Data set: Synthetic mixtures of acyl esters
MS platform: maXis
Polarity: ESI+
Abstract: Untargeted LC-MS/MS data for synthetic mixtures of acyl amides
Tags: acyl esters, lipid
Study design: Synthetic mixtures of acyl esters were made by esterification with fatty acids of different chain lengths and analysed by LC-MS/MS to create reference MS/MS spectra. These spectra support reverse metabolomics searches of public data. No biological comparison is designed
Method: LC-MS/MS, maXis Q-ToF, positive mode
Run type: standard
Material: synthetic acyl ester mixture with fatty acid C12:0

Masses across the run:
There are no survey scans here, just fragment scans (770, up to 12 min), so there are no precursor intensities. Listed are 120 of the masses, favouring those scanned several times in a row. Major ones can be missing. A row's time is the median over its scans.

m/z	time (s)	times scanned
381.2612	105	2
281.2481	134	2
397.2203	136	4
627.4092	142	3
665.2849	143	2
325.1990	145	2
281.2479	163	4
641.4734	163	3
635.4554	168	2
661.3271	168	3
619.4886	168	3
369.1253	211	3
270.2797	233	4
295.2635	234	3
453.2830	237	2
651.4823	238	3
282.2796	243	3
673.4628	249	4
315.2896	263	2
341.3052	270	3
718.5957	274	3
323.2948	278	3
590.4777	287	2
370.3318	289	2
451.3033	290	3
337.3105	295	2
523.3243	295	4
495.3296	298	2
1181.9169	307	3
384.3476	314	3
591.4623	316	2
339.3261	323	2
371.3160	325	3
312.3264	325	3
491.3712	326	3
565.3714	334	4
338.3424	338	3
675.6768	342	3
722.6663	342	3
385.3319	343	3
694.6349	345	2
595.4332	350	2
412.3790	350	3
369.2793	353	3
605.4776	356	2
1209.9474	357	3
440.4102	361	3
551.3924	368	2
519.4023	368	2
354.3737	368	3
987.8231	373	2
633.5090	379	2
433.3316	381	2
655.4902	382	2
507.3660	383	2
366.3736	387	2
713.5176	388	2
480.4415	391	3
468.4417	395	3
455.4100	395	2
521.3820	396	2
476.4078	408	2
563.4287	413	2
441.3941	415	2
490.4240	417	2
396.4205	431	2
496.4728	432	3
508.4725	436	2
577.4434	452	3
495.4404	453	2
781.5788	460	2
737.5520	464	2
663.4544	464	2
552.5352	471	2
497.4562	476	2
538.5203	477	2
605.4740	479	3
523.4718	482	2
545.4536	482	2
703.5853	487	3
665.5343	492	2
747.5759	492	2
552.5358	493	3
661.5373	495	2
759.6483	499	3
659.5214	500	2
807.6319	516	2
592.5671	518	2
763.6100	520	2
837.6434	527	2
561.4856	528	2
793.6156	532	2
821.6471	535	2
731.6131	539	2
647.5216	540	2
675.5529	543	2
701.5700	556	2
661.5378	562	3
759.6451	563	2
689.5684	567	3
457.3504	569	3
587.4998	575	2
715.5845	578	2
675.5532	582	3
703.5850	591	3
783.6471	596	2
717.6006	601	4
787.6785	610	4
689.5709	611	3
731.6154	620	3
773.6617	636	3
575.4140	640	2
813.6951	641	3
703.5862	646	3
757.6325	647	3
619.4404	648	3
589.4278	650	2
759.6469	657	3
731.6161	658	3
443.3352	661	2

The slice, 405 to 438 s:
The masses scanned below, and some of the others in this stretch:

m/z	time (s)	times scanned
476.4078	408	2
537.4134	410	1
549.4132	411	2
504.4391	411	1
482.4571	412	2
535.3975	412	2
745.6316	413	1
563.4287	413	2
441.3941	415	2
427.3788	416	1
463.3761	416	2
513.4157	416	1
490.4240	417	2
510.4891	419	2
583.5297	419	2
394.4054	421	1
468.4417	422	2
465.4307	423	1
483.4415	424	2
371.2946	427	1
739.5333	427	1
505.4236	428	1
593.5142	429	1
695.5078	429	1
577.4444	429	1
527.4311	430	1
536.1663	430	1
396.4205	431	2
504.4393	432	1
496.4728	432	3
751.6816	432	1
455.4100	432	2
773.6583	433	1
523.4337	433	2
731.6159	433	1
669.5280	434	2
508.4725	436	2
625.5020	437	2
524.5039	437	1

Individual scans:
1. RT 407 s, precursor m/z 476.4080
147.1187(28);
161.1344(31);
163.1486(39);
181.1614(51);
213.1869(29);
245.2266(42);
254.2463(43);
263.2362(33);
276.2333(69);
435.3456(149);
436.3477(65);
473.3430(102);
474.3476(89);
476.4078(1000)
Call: Ion formula probably C28H55NNaO3+. Another ion of the same compound would help confirm this.

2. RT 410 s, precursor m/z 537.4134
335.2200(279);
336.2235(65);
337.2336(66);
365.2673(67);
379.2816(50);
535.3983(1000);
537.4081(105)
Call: Formula candidates: C30H58NaO6+, score 0.22.

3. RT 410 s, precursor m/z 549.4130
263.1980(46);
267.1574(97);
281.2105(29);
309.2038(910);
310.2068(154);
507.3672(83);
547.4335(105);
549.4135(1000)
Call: Likely formula C31H58O6 ([M+Na]+, ion C31H58NaO6+). Confidence 0.95. Likely class: Fatty Acyls.
Peak formulas, by exact mass:
  549.4135 precursor
  507.3672 C28H52NaO6+ (C3H6 lost)
  309.2038 C16H30NaO4+
  267.1574 C13H24NaO4+
  263.1980 C15H28NaO2+

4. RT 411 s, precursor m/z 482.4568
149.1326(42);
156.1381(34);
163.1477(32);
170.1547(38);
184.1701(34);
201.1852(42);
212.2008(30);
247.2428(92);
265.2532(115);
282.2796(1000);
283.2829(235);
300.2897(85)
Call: Likely formula C30H59NO3 ([M+H]+, ion C30H60NO3+). Confidence 0.99. Likely class: Fatty Acyls.
Peak formulas, by exact mass:
  300.2897 C18H38NO2+
  282.2796 C18H36NO+
  265.2532 C18H33O+
  247.2428 C18H31+
  201.1852 C12H25O2+
  149.1326 C11H17+

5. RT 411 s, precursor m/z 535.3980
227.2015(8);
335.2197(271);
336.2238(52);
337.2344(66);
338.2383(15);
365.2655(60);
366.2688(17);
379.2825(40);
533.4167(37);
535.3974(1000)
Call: Ion formula probably C30H56NaO6+.
Peak formulas, by exact mass:
  535.3974 precursor
  379.2825 C21H40NaO4+
  365.2655 C20H38NaO4+
  337.2344 C18H34NaO4+
  335.2197 C18H32NaO4+

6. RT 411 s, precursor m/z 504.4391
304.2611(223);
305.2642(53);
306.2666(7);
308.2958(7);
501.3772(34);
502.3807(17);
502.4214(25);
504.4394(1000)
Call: Comes out with scan 4, and the two masses fit one molecule, C30H59NO3, as [M+H]+ there and [M+Na]+ here. That would make the ion C30H59NNaO3+.
Peak formulas, by exact mass:
  504.4394 precursor
  304.2611 C18H35NNaO+

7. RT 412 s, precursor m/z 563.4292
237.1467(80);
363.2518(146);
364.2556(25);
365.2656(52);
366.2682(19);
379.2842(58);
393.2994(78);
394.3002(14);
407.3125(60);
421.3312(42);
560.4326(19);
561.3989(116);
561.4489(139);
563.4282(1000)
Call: Ion formula probably C32H60NaO6+.
Peak formulas, by exact mass:
  563.4282 precursor
  421.3312 C26H45O4+
  407.3125 C23H44NaO4+
  393.2994 C24H41O4+
  379.2842 C23H39O4+
  365.2656 C20H38NaO4+
  363.2518 C20H36NaO4+
  237.1467 C12H22NaO3+

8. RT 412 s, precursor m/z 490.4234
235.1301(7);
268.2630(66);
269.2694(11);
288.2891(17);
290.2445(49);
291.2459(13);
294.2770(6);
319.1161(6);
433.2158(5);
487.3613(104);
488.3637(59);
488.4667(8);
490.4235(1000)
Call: Composition C29H57NNaO3+; not identified further. Another ion of the same compound would help confirm this.

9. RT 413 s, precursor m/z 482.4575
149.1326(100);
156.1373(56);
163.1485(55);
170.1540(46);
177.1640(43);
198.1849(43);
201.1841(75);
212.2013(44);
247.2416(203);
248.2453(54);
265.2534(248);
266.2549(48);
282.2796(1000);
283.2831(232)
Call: Likely formula C30H59NO3 ([M+H]+, ion C30H60NO3+). Confidence 0.99. Likely class: Fatty Acyls.
Peak formulas, by exact mass:
  282.2796 C18H36NO+
  265.2534 C18H33O+
  247.2416 C18H31+
  212.2013 C13H26NO+
  201.1841 C12H25O2+
  198.1849 C12H24NO+
  177.1640 C13H21+
  170.1540 C10H20NO+
  163.1485 C12H19+
  156.1373 C9H18NO+
  149.1326 C11H17+

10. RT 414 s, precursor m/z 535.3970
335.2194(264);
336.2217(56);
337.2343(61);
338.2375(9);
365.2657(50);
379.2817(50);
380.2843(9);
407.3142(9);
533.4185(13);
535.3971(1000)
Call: Ion formula probably C30H56NaO6+.
Peak formulas, by exact mass:
  535.3971 precursor
  379.2817 C21H40NaO4+
  365.2657 C20H38NaO4+
  337.2343 C18H34NaO4+
  335.2194 C18H32NaO4+

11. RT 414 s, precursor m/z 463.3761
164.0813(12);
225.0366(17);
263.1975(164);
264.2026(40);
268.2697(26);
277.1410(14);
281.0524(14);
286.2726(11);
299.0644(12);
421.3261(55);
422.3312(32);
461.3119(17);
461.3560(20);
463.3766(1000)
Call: Composition C27H52NaO4+; not identified further. Another ion of the same compound would help confirm this.

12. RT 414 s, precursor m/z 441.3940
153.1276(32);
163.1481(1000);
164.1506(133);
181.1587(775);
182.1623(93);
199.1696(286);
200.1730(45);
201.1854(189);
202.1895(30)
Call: Likely formula C27H52O4 ([M+H]+, ion C27H53O4+). Confidence 0.93. Likely class: Fatty Acyls.
Peak formulas, by exact mass:
  201.1854 C12H25O2+
  199.1696 C12H23O2+
  181.1587 C12H21O+
  163.1481 C12H19+
Structure candidates for C27H52O4 [M+H]+, most likely first:
  15-dodecanoyloxypentadecanoic acid, CCCCCCCCCCCC(=O)OCCCCCCCCCCCCCCC(=O)O, p=0.19
  CCCCCCCCCCCCC(CC(=O)O)OC(=O)CCCCCCCCCCC (in silico), p=0.07
  not listed, p=0.74

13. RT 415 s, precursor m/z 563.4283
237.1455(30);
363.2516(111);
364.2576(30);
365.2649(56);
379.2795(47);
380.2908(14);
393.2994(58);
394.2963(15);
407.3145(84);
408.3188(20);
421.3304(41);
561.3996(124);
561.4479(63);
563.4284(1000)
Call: Ion formula probably C32H60NaO6+. A better scan would help confirm this.

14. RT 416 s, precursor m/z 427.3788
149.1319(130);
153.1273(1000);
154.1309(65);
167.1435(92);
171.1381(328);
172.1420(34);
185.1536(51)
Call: Putatively 2-hydroxy myristic acid-C12:0 (C26H50O4, [M+H]+): CCCCCCCCCCCC(=O)OC(CCCCCCCCCCC)CC(=O)O Branching and double-bond position are not determined by this spectrum.
Peak formulas, by exact mass:
  185.1536 C11H21O2+
  171.1381 C10H19O2+
  167.1435 C11H19O+
  153.1273 C10H17O+
  149.1319 C11H17+

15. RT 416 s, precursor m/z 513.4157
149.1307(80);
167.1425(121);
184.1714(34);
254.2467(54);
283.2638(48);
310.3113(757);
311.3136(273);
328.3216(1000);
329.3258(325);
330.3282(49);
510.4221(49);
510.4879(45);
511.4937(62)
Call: Ion formula probably C30H57O6+. A better scan would help confirm this. Much of the strong signal is not assigned to this ion.

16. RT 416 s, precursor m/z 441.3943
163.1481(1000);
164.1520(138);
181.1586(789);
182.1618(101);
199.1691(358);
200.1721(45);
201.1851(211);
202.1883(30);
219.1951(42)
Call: Likely formula C27H52O4 ([M+H]+, ion C27H53O4+). Confidence 0.93.
Peak formulas, by exact mass:
  219.1951 C12H27O3+
  201.1851 C12H25O2+
  199.1691 C12H23O2+
  181.1586 C12H21O+
  163.1481 C12H19+
Structure candidates for C27H52O4 [M+H]+, most likely first:
  15-dodecanoyloxypentadecanoic acid, CCCCCCCCCCCC(=O)OCCCCCCCCCCCCCCC(=O)O, p=0.19
  CCCCCCCCCCCCC(CC(=O)O)OC(=O)CCCCCCCCCCC (in silico), p=0.07
  not listed, p=0.74

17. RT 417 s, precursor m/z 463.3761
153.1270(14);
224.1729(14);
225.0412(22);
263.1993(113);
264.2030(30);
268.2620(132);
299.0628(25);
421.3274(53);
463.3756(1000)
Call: Elutes with scan 12, and together they fit one molecule, C27H52O4, as [M+H]+ there and [M+Na]+ here. That would make the ion C27H52NaO4+.

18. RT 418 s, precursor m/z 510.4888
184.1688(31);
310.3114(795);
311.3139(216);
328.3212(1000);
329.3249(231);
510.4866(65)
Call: Likely formula C32H63NO3 ([M+H]+, ion C32H64NO3+). Confidence 0.96.
Peak formulas, by exact mass:
  510.4866 precursor
  328.3212 C20H42NO2+
  310.3114 C20H40NO+

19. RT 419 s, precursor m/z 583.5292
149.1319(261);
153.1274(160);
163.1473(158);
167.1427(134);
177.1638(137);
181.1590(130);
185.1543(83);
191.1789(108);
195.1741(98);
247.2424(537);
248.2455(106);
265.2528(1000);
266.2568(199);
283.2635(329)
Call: [M+H]+ of C36H70O5; a weak lead is 12-(12-hydroxyoctadecanoyloxy)octadecanoic acid, CCCCCCC(O)CCCCCCCCCCC(=O)OC(CCCCCC)CCCCCCCCCCC(=O)O or something close to it. Confidence 0.52. Likely class: Fatty Acyls.
Peak formulas, by exact mass:
  283.2635 C18H35O2+
  265.2528 C18H33O+
  247.2424 C18H31+
  195.1741 C13H23O+
  191.1789 C14H23+
  185.1543 C11H21O2+
  181.1590 C12H21O+
  177.1638 C13H21+
  167.1427 C11H19O+
  163.1473 C12H19+
  153.1274 C10H17O+
  149.1319 C11H17+
Structure candidates for C36H70O5 [M+H]+, most likely first:
  12-(12-hydroxyoctadecanoyloxy)octadecanoic acid, CCCCCCC(O)CCCCCCCCCCC(=O)OC(CCCCCC)CCCCCCCCCCC(=O)O, p=0.23
  12-(7-hydroxyoctadecanoyloxy)octadecanoic acid, CCCCCCCCCCCC(O)CCCCCC(=O)OC(CCCCCC)CCCCCCCCCCC(=O)O, p=0.08
  2-(12-hydroxyoctadecanoyloxy)octadecanoic acid, CCCCCCCCCCCCCCCCC(OC(=O)CCCCCCCCCCC(O)CCCCCC)C(=O)O, p=0.08
  2-(18-hydroxyoctadecanoyloxy)octadecanoic acid, CCCCCCCCCCCCCCCCC(OC(=O)CCCCCCCCCCCCCCCCCO)C(=O)O, p=0.04
  not listed, p=0.57

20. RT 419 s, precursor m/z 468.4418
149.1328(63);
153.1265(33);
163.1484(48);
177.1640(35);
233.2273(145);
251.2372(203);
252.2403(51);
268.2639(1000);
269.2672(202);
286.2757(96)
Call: Likely formula C29H57NO3 ([M+H]+, ion C29H58NO3+). Confidence 0.97.
Peak formulas, by exact mass:
  268.2639 C17H34NO+
  251.2372 C17H31O+
  233.2273 C17H29+
  163.1484 C12H19+
  149.1328 C11H17+

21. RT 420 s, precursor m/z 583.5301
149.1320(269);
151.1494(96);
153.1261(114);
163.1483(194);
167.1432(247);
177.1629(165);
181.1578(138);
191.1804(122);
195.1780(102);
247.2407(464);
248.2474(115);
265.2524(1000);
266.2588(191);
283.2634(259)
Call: [M+H]+ of C36H70O5; a weak lead is 12-(12-hydroxyoctadecanoyloxy)octadecanoic acid, CCCCCCC(O)CCCCCCCCCCC(=O)OC(CCCCCC)CCCCCCCCCCC(=O)O or something close to it. Confidence 0.52. Likely class: Fatty Acyls.
Peak formulas, by exact mass:
  283.2634 C18H35O2+
  265.2524 C18H33O+
  191.1804 C14H23+
  181.1578 C12H21O+
  177.1629 C13H21+
  167.1432 C11H19O+
  163.1483 C12H19+
  149.1320 C11H17+
Structure candidates for C36H70O5 [M+H]+, most likely first:
  12-(12-hydroxyoctadecanoyloxy)octadecanoic acid, CCCCCCC(O)CCCCCCCCCCC(=O)OC(CCCCCC)CCCCCCCCCCC(=O)O, p=0.23
  12-(7-hydroxyoctadecanoyloxy)octadecanoic acid, CCCCCCCCCCCC(O)CCCCCC(=O)OC(CCCCCC)CCCCCCCCCCC(=O)O, p=0.08
  2-(12-hydroxyoctadecanoyloxy)octadecanoic acid, CCCCCCCCCCCCCCCCC(OC(=O)CCCCCCCCCCC(O)CCCCCC)C(=O)O, p=0.08
  2-(18-hydroxyoctadecanoyloxy)octadecanoic acid, CCCCCCCCCCCCCCCCC(OC(=O)CCCCCCCCCCCCCCCCCO)C(=O)O, p=0.04
  not listed, p=0.57

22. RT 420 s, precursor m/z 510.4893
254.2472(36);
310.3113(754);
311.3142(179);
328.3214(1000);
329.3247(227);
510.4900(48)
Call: Likely formula C32H63NO3 ([M+H]+, ion C32H64NO3+). Confidence 0.96. Likely class: Fatty Acyls.
Peak formulas, by exact mass:
  510.4900 precursor
  328.3214 C20H42NO2+
  310.3113 C20H40NO+

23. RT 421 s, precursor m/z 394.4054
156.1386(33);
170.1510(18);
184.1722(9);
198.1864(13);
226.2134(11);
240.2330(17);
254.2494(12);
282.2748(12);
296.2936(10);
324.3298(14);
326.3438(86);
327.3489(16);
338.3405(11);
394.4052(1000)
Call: Ion formula probably C26H52NO+. A better scan would help confirm this.

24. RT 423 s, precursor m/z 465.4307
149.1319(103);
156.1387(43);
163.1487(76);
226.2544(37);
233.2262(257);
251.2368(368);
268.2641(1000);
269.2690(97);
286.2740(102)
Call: Ion formula probably C30H57O3+. Much of the strong signal is not assigned to this ion.

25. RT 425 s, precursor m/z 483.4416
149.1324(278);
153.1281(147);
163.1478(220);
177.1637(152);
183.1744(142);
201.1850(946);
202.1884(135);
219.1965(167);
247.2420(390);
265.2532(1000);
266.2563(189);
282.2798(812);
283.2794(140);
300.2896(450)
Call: Likely formula C30H58O4 ([M+H]+, ion C30H59O4+). Confidence 0.98. Likely class: Fatty Acyls.
Peak formulas, by exact mass:
  265.2532 C18H33O+
  247.2420 C18H31+
  219.1965 C12H27O3+
  201.1850 C12H25O2+
  183.1744 C12H23O+
  177.1637 C13H21+
  163.1478 C12H19+
  153.1281 C10H17O+
  149.1324 C11H17+
Structure candidates for C30H58O4 [M+H]+, most likely first:
  3-dodecanoyloxyoctadecanoic acid, CCCCCCCCCCCCCCCC(CC(=O)O)OC(=O)CCCCCCCCCCC, p=0.22
  11-dodecanoyloxyoctadecanoic acid, CCCCCCCCCCCC(=O)OC(CCCCCCC)CCCCCCCCCC(=O)O, p=0.09
  FAHFA 30:0, CCCCCCCCCCCC(=O)OC(CCCCCCCCC)CCCCCCCC(=O)O, p=0.05
  12-dodecanoyloxyoctadecanoic acid, CCCCCCCCCCCC(=O)OC(CCCCCC)CCCCCCCCCCC(=O)O, p=0.04
  10-dodecanoyloxyoctadecanoic acid, CCCCCCCCCCCC(=O)OC(CCCCCCCC)CCCCCCCCC(=O)O, p=0.03
  not listed, p=0.57

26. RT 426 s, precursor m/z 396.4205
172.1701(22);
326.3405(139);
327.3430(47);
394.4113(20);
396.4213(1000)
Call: Composition C26H54NO+; not identified further.

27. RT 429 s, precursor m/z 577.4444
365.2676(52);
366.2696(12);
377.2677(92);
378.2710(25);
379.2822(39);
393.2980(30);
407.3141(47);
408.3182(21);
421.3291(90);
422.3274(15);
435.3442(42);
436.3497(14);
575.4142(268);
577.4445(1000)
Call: Ion formula probably C33H62NaO6+.

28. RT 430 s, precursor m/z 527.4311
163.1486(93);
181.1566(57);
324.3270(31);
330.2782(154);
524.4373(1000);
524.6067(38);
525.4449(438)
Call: Ion formula probably C31H59O6+. A better scan would help confirm this. Much of the strong signal is not assigned to this ion.

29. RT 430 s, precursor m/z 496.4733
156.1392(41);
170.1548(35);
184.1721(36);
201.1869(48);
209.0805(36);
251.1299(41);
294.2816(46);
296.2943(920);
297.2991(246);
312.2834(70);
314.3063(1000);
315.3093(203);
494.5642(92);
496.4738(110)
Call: Likely formula C31H61NO3 ([M+H]+, ion C31H62NO3+). Confidence 0.76. Likely class: Fatty Acyls. A better scan would help confirm this.
Peak formulas, by exact mass:
  496.4738 precursor
  314.3063 C19H40NO2+
  296.2943 C19H38NO+
  156.1392 C9H18NO+

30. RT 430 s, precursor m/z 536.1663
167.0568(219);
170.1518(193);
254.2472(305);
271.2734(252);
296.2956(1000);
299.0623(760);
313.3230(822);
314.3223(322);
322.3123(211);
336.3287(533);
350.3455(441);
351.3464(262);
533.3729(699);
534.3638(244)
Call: Likely siloxane background ion. A better scan would help confirm this. Confidence 0.93.

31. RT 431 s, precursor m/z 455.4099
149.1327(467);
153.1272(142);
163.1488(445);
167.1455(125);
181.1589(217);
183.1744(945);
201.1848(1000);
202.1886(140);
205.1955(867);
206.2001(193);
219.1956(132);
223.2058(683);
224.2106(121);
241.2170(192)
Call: Likely formula C28H54O4 ([M+H]+, ion C28H55O4+). Confidence 0.99. Likely class: Fatty Acyls.
Peak formulas, by exact mass:
  241.2170 C15H29O2+
  223.2058 C15H27O+
  219.1956 C12H27O3+
  205.1955 C15H25+
  201.1848 C12H25O2+
  183.1744 C12H23O+
  181.1589 C12H21O+
  163.1488 C12H19+
  153.1272 C10H17O+
  149.1327 C11H17+
Structure candidates for C28H54O4 [M+H]+, most likely first:
  3-dodecanoyloxyhexadecanoic acid, CCCCCCCCCCCCCC(CC(=O)O)OC(=O)CCCCCCCCCCC, p=0.29
  not listed, p=0.71

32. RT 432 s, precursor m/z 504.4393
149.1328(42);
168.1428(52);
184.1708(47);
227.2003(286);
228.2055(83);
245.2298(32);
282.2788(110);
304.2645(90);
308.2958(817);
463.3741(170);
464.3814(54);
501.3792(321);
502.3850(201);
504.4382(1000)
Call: Likely formula C30H59NO3 ([M+Na]+, ion C30H59NNaO3+). Another ion of the same compound would help confirm this. Confidence 0.73.
Peak formulas, by exact mass:
  504.4382 precursor
  308.2958 C20H38NO+
  282.2788 C18H36NO+
  227.2003 C14H27O2+
  149.1328 C11H17+

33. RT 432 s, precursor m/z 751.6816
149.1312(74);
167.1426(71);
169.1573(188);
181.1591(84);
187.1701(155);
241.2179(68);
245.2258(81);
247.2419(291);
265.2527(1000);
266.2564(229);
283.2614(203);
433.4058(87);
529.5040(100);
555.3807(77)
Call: Ion formula probably C47H91O6+. Confidence 0.86.
Peak formulas, by exact mass:
  265.2527 C18H33O+
  247.2419 C18H31+
  245.2258 C18H29+
  187.1701 C11H23O2+
  181.1591 C12H21O+
  167.1426 C11H19O+

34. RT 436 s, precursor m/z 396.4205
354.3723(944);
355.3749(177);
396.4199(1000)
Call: Composition C26H54NO+; not identified further. Confidence 1.00.
Peak formulas, by exact mass:
  396.4199 precursor
  354.3723 C23H48NO+ (C3H6 lost)

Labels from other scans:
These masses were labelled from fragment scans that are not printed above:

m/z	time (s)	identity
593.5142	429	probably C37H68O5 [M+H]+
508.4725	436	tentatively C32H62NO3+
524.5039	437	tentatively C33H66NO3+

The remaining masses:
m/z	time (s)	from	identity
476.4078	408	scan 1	tentatively C28H55NNaO3+
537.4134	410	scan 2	unlabelled
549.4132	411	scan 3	probably C31H58O6 [M+Na]+
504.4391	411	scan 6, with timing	probably [M+Na]+ of the molecule that gives 482.4571 (C30H59NO3)
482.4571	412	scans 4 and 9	probably C30H59NO3 [M+H]+
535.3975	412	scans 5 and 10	tentatively C30H56NaO6+
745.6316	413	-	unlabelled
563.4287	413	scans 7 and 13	tentatively C32H60NaO6+
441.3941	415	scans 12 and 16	probably C27H52O4 [M+H]+
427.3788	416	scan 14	putatively 2-hydroxy myristic acid-C12:0 or an isomer, C26H50O4 [M+H]+
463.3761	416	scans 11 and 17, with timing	probably [M+Na]+ of the molecule that gives 441.3941 (C27H52O4)
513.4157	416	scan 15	tentatively C30H57O6+ (the spectrum may be mixed)
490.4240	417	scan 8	probably C29H57NNaO3+
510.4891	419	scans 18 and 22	probably C32H63NO3 [M+H]+
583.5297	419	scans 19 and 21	tentatively 12-(12-hydroxyoctadecanoyloxy)octadecanoic acid or an isomer, C36H70O5 [M+H]+, usually a lab contaminant
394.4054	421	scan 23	tentatively C26H52NO+
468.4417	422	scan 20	probably C29H57NO3 [M+H]+
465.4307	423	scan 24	tentatively C30H57O3+ (the spectrum may be mixed)
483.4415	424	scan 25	probably C30H58O4 [M+H]+
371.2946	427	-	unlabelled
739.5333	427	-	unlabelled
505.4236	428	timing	probably [M+Na]+ of the molecule that gives 483.4415 (C30H58O4)
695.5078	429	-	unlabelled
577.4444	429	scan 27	tentatively C33H62NaO6+
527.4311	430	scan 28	tentatively C31H59O6+ (the spectrum may be mixed)
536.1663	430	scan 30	probably a siloxane background ion
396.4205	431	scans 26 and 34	probably C26H54NO+
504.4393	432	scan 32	probably C30H59NO3 [M+Na]+
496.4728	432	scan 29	probably C31H61NO3 [M+H]+
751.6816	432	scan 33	tentatively C47H91O6+
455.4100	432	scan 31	probably C28H54O4 [M+H]+
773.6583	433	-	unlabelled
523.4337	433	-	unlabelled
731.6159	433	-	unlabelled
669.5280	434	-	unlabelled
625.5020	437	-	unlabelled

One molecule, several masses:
- At 412 s, 2 masses probably come from one molecule, C30H59NO3: 482.4571 [M+H]+ and 504.4391 [M+Na]+.
- At 415 s, 2 masses probably come from one molecule, C27H52O4: 441.3941 [M+H]+ and 463.3761 [M+Na]+.
- At 424 s, 2 masses probably come from one molecule, C30H58O4: 483.4415 [M+H]+ and 505.4236 [M+Na]+.